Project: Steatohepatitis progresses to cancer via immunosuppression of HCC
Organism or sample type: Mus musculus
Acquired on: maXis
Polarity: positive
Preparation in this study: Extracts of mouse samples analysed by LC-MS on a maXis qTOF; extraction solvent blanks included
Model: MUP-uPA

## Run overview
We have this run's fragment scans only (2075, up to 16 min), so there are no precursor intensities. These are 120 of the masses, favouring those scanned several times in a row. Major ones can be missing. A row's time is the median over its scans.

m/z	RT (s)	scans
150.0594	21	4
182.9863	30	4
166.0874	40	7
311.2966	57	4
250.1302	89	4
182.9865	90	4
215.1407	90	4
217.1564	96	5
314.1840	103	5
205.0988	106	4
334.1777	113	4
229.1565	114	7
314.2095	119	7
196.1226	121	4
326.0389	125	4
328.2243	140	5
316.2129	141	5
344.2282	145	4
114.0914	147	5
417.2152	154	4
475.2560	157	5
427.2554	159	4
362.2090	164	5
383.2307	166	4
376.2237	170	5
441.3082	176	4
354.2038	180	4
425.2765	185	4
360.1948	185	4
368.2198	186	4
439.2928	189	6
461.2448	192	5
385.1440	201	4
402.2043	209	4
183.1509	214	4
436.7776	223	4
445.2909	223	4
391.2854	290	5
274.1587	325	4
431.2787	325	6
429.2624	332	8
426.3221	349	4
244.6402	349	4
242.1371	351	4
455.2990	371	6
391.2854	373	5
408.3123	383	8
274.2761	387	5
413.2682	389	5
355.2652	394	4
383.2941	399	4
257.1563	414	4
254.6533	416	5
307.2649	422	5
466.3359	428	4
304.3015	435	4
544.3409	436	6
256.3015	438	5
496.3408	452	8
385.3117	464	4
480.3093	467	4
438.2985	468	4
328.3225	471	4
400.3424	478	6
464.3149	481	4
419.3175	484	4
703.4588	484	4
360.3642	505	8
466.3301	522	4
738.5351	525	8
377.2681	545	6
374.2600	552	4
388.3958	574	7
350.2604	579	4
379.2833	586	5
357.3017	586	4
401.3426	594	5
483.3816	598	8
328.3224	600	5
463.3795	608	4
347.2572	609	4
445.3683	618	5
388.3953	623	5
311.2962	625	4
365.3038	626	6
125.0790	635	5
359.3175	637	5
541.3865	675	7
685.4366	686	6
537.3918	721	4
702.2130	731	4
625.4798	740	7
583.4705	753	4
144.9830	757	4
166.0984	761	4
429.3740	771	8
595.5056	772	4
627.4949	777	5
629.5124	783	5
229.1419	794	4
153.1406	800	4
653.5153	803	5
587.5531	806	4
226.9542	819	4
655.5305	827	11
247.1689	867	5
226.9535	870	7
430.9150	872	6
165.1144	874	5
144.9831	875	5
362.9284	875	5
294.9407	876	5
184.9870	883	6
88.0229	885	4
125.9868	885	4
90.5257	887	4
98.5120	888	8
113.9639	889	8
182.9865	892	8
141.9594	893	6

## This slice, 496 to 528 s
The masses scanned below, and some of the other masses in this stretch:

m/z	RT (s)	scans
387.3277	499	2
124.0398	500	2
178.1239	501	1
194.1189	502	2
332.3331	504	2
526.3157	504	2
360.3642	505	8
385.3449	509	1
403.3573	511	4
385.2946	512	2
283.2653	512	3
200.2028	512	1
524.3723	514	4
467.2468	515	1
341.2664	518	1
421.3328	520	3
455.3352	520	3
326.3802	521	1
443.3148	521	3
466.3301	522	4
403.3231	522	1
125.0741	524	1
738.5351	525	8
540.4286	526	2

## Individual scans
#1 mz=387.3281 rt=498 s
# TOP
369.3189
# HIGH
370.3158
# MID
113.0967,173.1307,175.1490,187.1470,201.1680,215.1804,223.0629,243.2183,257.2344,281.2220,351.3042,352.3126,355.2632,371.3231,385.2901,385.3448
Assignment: Ion formula probably C26H43O2+. This scan alone may not settle the call.

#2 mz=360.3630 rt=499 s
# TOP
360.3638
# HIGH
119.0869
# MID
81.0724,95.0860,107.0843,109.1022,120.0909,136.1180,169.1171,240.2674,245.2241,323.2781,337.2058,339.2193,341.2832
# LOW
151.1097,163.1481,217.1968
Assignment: Ion formula probably C25H46N+. Confidence 0.60.
Peaks:
  m/z 360.3638 precursor
  m/z 245.2241 C18H29+ loss of C7H17N
  m/z 240.2674 C16H34N+ loss of C9H12
  m/z 217.1968 C16H25+ loss of C9H21N
  m/z 163.1481 C12H19+ loss of C13H27N
  m/z 119.0869 C9H11+
  m/z 109.1022 C8H13+
  m/z 107.0843 C8H11+
  m/z 95.0860 C7H11+

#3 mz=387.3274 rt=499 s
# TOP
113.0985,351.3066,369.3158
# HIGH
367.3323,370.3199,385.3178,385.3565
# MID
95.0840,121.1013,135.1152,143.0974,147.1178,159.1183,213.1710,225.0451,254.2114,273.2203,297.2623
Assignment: Ion formula probably C26H43O2+. This scan alone may not settle the call. Some main peaks are unassigned, so the spectrum may be mixed.

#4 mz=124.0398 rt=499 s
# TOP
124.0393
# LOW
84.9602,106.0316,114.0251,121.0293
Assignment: Ion formula probably C6H6NO2+.

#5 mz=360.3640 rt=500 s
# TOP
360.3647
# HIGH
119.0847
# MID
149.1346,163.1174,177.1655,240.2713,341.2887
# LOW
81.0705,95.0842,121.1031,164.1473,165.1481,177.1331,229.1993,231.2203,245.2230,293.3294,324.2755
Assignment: Ion formula probably C25H46N+. This scan alone may not settle the call. Confidence 0.72.
Peaks:
  m/z 360.3647 precursor
  m/z 177.1655 C13H21+ loss of C12H25N
  m/z 119.0847 C9H11+
  m/z 95.0842 C7H11+
  m/z 81.0705 C6H9+

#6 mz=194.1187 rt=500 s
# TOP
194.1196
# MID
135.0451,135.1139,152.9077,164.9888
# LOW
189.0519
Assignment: Composition C11H16NO2+; not identified further. This scan alone may not settle the call.

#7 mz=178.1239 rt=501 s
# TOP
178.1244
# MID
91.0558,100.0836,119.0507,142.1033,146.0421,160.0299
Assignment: Composition C11H16NO+; not identified further. This scan alone may not settle the call.

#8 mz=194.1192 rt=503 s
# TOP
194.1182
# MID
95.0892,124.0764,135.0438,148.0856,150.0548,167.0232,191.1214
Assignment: Composition C11H16NO2+; not identified further. This scan alone may not settle the call.

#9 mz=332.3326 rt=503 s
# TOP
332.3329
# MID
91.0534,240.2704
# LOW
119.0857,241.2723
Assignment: Benzyl-dimethyl-tetradecylammonium, CCCCCCCCCCCCCC[N+](C)(C)Cc1ccccc1 or a close isomer (C23H42N, [M]+). Confidence 0.97. Likely class: Benzene and substituted derivatives.
Peaks:
  m/z 332.3329 precursor
  m/z 240.2704 C16H34N+ loss of C7H8
  m/z 119.0857 C9H11+
  m/z 91.0534 C7H7+

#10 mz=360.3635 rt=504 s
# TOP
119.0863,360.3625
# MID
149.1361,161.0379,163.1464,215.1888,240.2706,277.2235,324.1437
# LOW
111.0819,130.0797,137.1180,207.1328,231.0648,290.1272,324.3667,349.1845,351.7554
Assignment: Ion formula probably C25H46N+. Confidence 0.63.
Peaks:
  m/z 360.3625 precursor
  m/z 240.2706 C16H34N+ loss of C9H12
  m/z 163.1464 C12H19+ loss of C13H27N
  m/z 119.0863 C9H11+

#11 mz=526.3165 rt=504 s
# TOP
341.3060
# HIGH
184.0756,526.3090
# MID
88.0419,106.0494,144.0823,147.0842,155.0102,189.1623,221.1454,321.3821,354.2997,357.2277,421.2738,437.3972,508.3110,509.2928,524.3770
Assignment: A weak lead: LPS 18:0, C24H48NO9P, [M+H]+. Confidence 0.65.
Peaks:
  m/z 526.3090 precursor
  m/z 421.2738 C21H42O6P+ loss of C3H7NO3
  m/z 357.2277 C19H33O6+
  m/z 354.2997 C21H40NO3+ loss of C3H9O6P
  m/z 341.3060 C21H41O3+ loss of C3H8NO6P
  m/z 189.1623 C14H21+
  m/z 184.0756 C12H10NO+
  m/z 155.0102 C3H8O5P+
  m/z 144.0823 C10H10N+
  m/z 106.0494 C3H8NO3+

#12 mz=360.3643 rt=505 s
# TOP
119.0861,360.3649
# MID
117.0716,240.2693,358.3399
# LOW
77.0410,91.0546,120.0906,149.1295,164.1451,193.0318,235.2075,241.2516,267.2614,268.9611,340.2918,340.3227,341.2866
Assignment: Ion formula probably C25H46N+. This scan alone may not settle the call. Confidence 0.90.
Peaks:
  m/z 360.3649 precursor
  m/z 240.2693 C16H34N+ loss of C9H12
  m/z 119.0861 C9H11+

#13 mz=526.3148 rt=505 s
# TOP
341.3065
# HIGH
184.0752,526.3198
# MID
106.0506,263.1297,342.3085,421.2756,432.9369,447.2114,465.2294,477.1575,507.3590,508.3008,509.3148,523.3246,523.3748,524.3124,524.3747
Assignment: A weak lead: LPS 18:0, C24H48NO9P, [M+H]+. Confidence 0.65.
Peaks:
  m/z 508.3008 C24H47NO8P+ loss of H2O
  m/z 341.3065 C21H41O3+ loss of C3H8NO6P
  m/z 184.0752 C12H10NO+
  m/z 106.0506 C3H8NO3+

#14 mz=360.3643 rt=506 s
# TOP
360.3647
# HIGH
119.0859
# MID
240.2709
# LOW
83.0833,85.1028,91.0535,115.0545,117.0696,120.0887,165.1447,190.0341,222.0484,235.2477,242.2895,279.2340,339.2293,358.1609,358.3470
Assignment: Tentatively (4-ethylphenyl)methyl-dimethyl-tetradecylazanium, CCCCCCCCCCCCCC[N+](C)(C)Cc1ccc(CC)cc1 or a related isomer (C25H46N, [M]+). Confidence 0.59. Likely class: Benzene and substituted derivatives.
Peaks:
  m/z 360.3647 precursor
  m/z 240.2709 C16H34N+ loss of C9H12
  m/z 119.0859 C9H11+
  m/z 117.0696 C9H9+
  m/z 91.0535 C7H7+

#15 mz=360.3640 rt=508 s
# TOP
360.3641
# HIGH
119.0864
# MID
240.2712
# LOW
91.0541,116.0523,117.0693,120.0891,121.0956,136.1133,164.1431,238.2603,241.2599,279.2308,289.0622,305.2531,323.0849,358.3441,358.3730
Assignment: Tentatively (4-ethylphenyl)methyl-dimethyl-tetradecylazanium, CCCCCCCCCCCCCC[N+](C)(C)Cc1ccc(CC)cc1 or a related isomer (C25H46N, [M]+). Confidence 0.56. Likely class: Benzene and substituted derivatives. This scan alone may not settle the call.
Peaks:
  m/z 360.3641 precursor
  m/z 164.1431 C11H18N+ loss of C14H28
  m/z 136.1133 C9H14N+
  m/z 119.0864 C9H11+
  m/z 117.0693 C9H9+
  m/z 91.0541 C7H7+

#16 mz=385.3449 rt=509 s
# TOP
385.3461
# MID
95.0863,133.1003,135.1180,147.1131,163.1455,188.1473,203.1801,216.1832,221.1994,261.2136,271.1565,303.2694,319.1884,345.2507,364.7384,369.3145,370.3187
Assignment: Ion formula probably C27H45O+.

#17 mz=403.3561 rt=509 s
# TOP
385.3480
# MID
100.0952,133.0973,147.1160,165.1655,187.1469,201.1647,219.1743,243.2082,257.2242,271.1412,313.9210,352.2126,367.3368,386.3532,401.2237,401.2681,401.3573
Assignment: Composition C27H47O2+; not identified further. Confidence 0.91. Likely class: Steroids and steroid derivatives.
Peaks:
  m/z 385.3480 C27H45O+ loss of H2O
  m/z 367.3368 C27H43+ loss of 2 H2O
  m/z 257.2242 C19H29+ loss of C8H18O2
  m/z 243.2082 C18H27+ loss of C9H20O2
  m/z 219.1743 C15H23O+ loss of C12H24O
  m/z 201.1647 C15H21+
  m/z 187.1469 C14H19+
  m/z 147.1160 C11H15+
Structure candidates for C27H46O2 [M+H]+, most likely first:
  5Alpha-Cholestan-3Beta-Ol-6-One, CC(C)CCCC(C)C1CCC2C3CC(=O)C4CC(O)CCC4(C)C3CCC12C (10%)
  25-Hydroxycholesterol, CC(CCCC(C)(C)O)C1CCC2C3CC=C4CC(O)CCC4(C)C3CCC12C (7%)
  20S-Hydroxycholesterol, CC(C)CCCC(C)(O)C1CCC2C3CC=C4CC(O)CCC4(C)C3CCC21C (5%)
  something else (78%)

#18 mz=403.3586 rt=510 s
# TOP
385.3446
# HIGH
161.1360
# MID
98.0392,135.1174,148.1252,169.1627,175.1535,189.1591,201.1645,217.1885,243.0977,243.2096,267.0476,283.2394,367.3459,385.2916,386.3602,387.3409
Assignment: Ion formula probably C27H47O2+. Confidence 0.86. Likely class: Steroids and steroid derivatives.
Peaks:
  m/z 385.3446 C27H45O+ loss of H2O
  m/z 243.2096 C18H27+ loss of C9H20O2
  m/z 201.1645 C15H21+
  m/z 135.1174 C10H15+
Structure candidates for C27H46O2 [M+H]+, most likely first:
  25-Hydroxycholesterol, CC(CCCC(C)(C)O)C1CCC2C3CC=C4CC(O)CCC4(C)C3CCC12C (26%)
  22R-hydroxycholesterol (LMST01010086), CC(C)CCC(O)C(C)C1CCC2C3CC=C4CC(O)CCC4(C)C3CCC12C (18%)
  cholest-5-ene-3beta,24-diol, CC(C)C(O)CCC(C)C1CCC2C3CC=C4CC(O)CCC4(C)C3CCC12C (17%)
  20S-Hydroxycholesterol, CC(C)CCCC(C)(O)C1CCC2C3CC=C4CC(O)CCC4(C)C3CCC21C (5%)
  something else (34%)

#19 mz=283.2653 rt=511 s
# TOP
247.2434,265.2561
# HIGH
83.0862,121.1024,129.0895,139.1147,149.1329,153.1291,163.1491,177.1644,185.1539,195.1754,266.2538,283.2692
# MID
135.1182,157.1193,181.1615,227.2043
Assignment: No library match. No formula scored well. Precursor loses H2O to 265.2561, 2 H2O to 247.2434, C4H8 to 227.2043. Small ions: 83.0862 C6H11+.

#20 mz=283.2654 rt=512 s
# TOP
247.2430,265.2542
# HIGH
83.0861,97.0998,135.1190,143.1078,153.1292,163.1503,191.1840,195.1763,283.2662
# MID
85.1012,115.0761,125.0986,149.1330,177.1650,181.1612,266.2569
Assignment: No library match. No formula scored well. Precursor loses H2O to 265.2542, 2 H2O to 247.2430. Small ions: 143.1078 C8H15O2+, 85.1012 C6H13+, 83.0861 C6H11+.

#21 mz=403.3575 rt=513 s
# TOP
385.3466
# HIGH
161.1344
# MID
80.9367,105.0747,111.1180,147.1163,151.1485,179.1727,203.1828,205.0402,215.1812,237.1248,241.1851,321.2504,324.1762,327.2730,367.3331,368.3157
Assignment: Composition C27H47O2+; not identified further. Some main peaks are unassigned, so the spectrum may be mixed.

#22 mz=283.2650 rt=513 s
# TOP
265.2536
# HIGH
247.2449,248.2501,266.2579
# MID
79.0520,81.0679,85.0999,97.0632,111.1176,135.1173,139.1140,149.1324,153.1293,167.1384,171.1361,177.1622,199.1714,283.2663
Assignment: Composition C18H35O2+; not identified further. Confidence 0.93.
Peaks:
  m/z 265.2536 C18H33O+ loss of H2O
  m/z 171.1361 C10H19O2+ loss of C8H16
  m/z 149.1324 C11H17+
  m/z 135.1173 C10H15+
  m/z 111.1176 C8H15+ loss of C10H20O2
  m/z 97.0632 C6H9O+ loss of C12H26O
  m/z 85.0999 C6H13+ loss of C12H22O2

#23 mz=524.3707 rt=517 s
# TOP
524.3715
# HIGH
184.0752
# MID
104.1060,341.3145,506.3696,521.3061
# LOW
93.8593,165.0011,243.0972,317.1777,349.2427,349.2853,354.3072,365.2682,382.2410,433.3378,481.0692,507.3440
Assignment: [M+H]+ of LPC 18:0, C26H54NO7P (rule-based lipid annotation).
Peaks:
  m/z 524.3715 precursor
  m/z 507.3440 C26H52O7P+ loss of NH3
  m/z 349.2853 C19H42O3P+ loss of C7H13NO4
  m/z 243.0972 C8H20O6P+
  m/z 184.0752 C12H10NO+
  m/z 104.1060 C5H14NO+

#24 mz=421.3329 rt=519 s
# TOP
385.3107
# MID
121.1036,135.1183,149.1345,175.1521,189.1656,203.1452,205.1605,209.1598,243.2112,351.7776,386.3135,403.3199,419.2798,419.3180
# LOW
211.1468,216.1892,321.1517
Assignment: C26H45O4+; most likely C26H44O4 as [M+H]+. No structure assigned. Confidence 0.72. Likely class: Steroids and steroid derivatives.
Peaks:
  m/z 403.3199 C26H43O3+ loss of H2O
  m/z 385.3107 C26H41O2+ loss of 2 H2O
  m/z 243.2112 C18H27+ loss of C8H18O4
  m/z 211.1468 C16H19+
  m/z 205.1605 C14H21O+
  m/z 135.1183 C10H15+
Structure candidates for C26H44O4 [M+H]+, most likely first:
  Obeticholic acid, CCC1C(O)C2C3CCC(C(C)CCC(=O)O)C3(C)CCC2C2(C)CCC(O)CC12 (10%)
  CCOC(=O)CCC(C)C1CCC2C3CCC4CC(O)CCC4(C)C3CC(O)C12C (8%)
  CCOC(=O)CCC(C)C1CCC2C3C(O)CC4CC(O)CCC4(C)C3CCC12C (8%)
  Dihomohyodeoxycholic acid, CC(CCCCC(=O)O)C1CCC2C3CC(O)C4CC(O)CCC4(C)C3CCC12C (4%)
  something else (70%)

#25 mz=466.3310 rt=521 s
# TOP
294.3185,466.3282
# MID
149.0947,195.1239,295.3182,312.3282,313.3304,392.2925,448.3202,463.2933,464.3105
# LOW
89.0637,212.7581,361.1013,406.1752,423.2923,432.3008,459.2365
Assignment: Ion formula probably C23H49NO6P+.

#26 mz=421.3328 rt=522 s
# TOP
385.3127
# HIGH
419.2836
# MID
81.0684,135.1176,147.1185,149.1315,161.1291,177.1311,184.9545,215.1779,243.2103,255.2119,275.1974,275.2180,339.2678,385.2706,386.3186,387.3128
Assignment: C26H45O4+; most likely C26H44O4 as [M+H]+. No structure assigned. Confidence 0.73. Likely class: Steroids and steroid derivatives.
Peaks:
  m/z 385.3127 C26H41O2+ loss of 2 H2O
  m/z 339.2678 C24H35O+
  m/z 275.1974 C18H27O2+ loss of C8H18O2
  m/z 243.2103 C18H27+ loss of C8H18O4
  m/z 215.1779 C16H23+
  m/z 149.1315 C11H17+
  m/z 135.1176 C10H15+
  m/z 81.0684 C6H9+

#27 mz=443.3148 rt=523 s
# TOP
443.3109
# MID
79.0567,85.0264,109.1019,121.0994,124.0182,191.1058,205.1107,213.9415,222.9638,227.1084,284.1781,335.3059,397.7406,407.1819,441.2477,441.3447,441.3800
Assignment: Comes out with scan 24, and the two masses fit one molecule, C26H44O4, as [M+H]+ there and [M+Na]+ here. So this ion is probably C26H44NaO4+.

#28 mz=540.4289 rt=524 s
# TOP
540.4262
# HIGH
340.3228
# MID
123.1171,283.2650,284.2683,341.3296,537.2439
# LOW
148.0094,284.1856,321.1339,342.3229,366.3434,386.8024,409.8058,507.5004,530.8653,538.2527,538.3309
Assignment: C31H58NO6+; most likely C31H57NO6 as [M+H]+. No structure assigned. Confidence 0.77. Likely class: Fatty Acyls.
Peaks:
  m/z 540.4262 precursor
  m/z 340.3228 C21H42NO2+
  m/z 283.2650 C18H35O2+
  m/z 123.1171 C9H15+
Structure candidates for C31H57NO6 [M+H]+, most likely first:
  CCCCCCCCCCCCCCCC(=O)OCCN1C(C)(C)CC(OC(=O)CCC(=O)O)CC1(C)C (in silico) (23%)
  something else (77%)

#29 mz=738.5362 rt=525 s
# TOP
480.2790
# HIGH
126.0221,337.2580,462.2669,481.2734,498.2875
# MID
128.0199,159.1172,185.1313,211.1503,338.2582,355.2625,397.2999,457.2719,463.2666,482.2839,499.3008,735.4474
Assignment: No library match. No formula scored well. Small ions: 159.1172 C12H15+.

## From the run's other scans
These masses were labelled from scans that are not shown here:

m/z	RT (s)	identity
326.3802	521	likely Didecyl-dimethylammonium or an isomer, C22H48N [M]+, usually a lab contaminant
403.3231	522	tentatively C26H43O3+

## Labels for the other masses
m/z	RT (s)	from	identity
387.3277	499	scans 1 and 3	tentatively C26H43O2+
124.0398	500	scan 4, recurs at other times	tentatively C6H6NO2+ (perhaps background, or a peak's tail)
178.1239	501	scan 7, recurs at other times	probably C11H16NO+ (perhaps background, or a peak's tail)
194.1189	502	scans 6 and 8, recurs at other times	probably C11H16NO2+ (perhaps background, or a peak's tail)
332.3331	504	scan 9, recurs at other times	Benzyl-dimethyl-tetradecylammonium or an isomer, C23H42N [M]+, usually a lab contaminant (perhaps background, or a peak's tail)
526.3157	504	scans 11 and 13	tentatively LPS 18:0, C24H48NO9P [M+H]+
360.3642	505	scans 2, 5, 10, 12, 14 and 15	tentatively (4-ethylphenyl)methyl-dimethyl-tetradecylazanium or an isomer, C25H46N [M]+, usually a lab contaminant
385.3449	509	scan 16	tentatively C27H45O+
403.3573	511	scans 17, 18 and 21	C27H47O2+
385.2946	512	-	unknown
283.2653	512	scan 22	C18H35O2+
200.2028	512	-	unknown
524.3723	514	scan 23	LPC 18:0, C26H54NO7P [M+H]+
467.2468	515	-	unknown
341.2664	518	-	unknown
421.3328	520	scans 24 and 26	probably C26H44O4 [M+H]+
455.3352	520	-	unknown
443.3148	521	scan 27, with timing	probably [M+Na]+ of the molecule that gives 421.3328 (C26H44O4)
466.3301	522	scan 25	tentatively C23H49NO6P+
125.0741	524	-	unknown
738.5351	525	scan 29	unknown
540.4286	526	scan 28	probably C31H57NO6 [M+H]+

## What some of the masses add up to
- At 520 s, 2 masses probably come from one molecule, C26H44O4: 421.3328 [M+H]+ and 443.3148 [M+Na]+.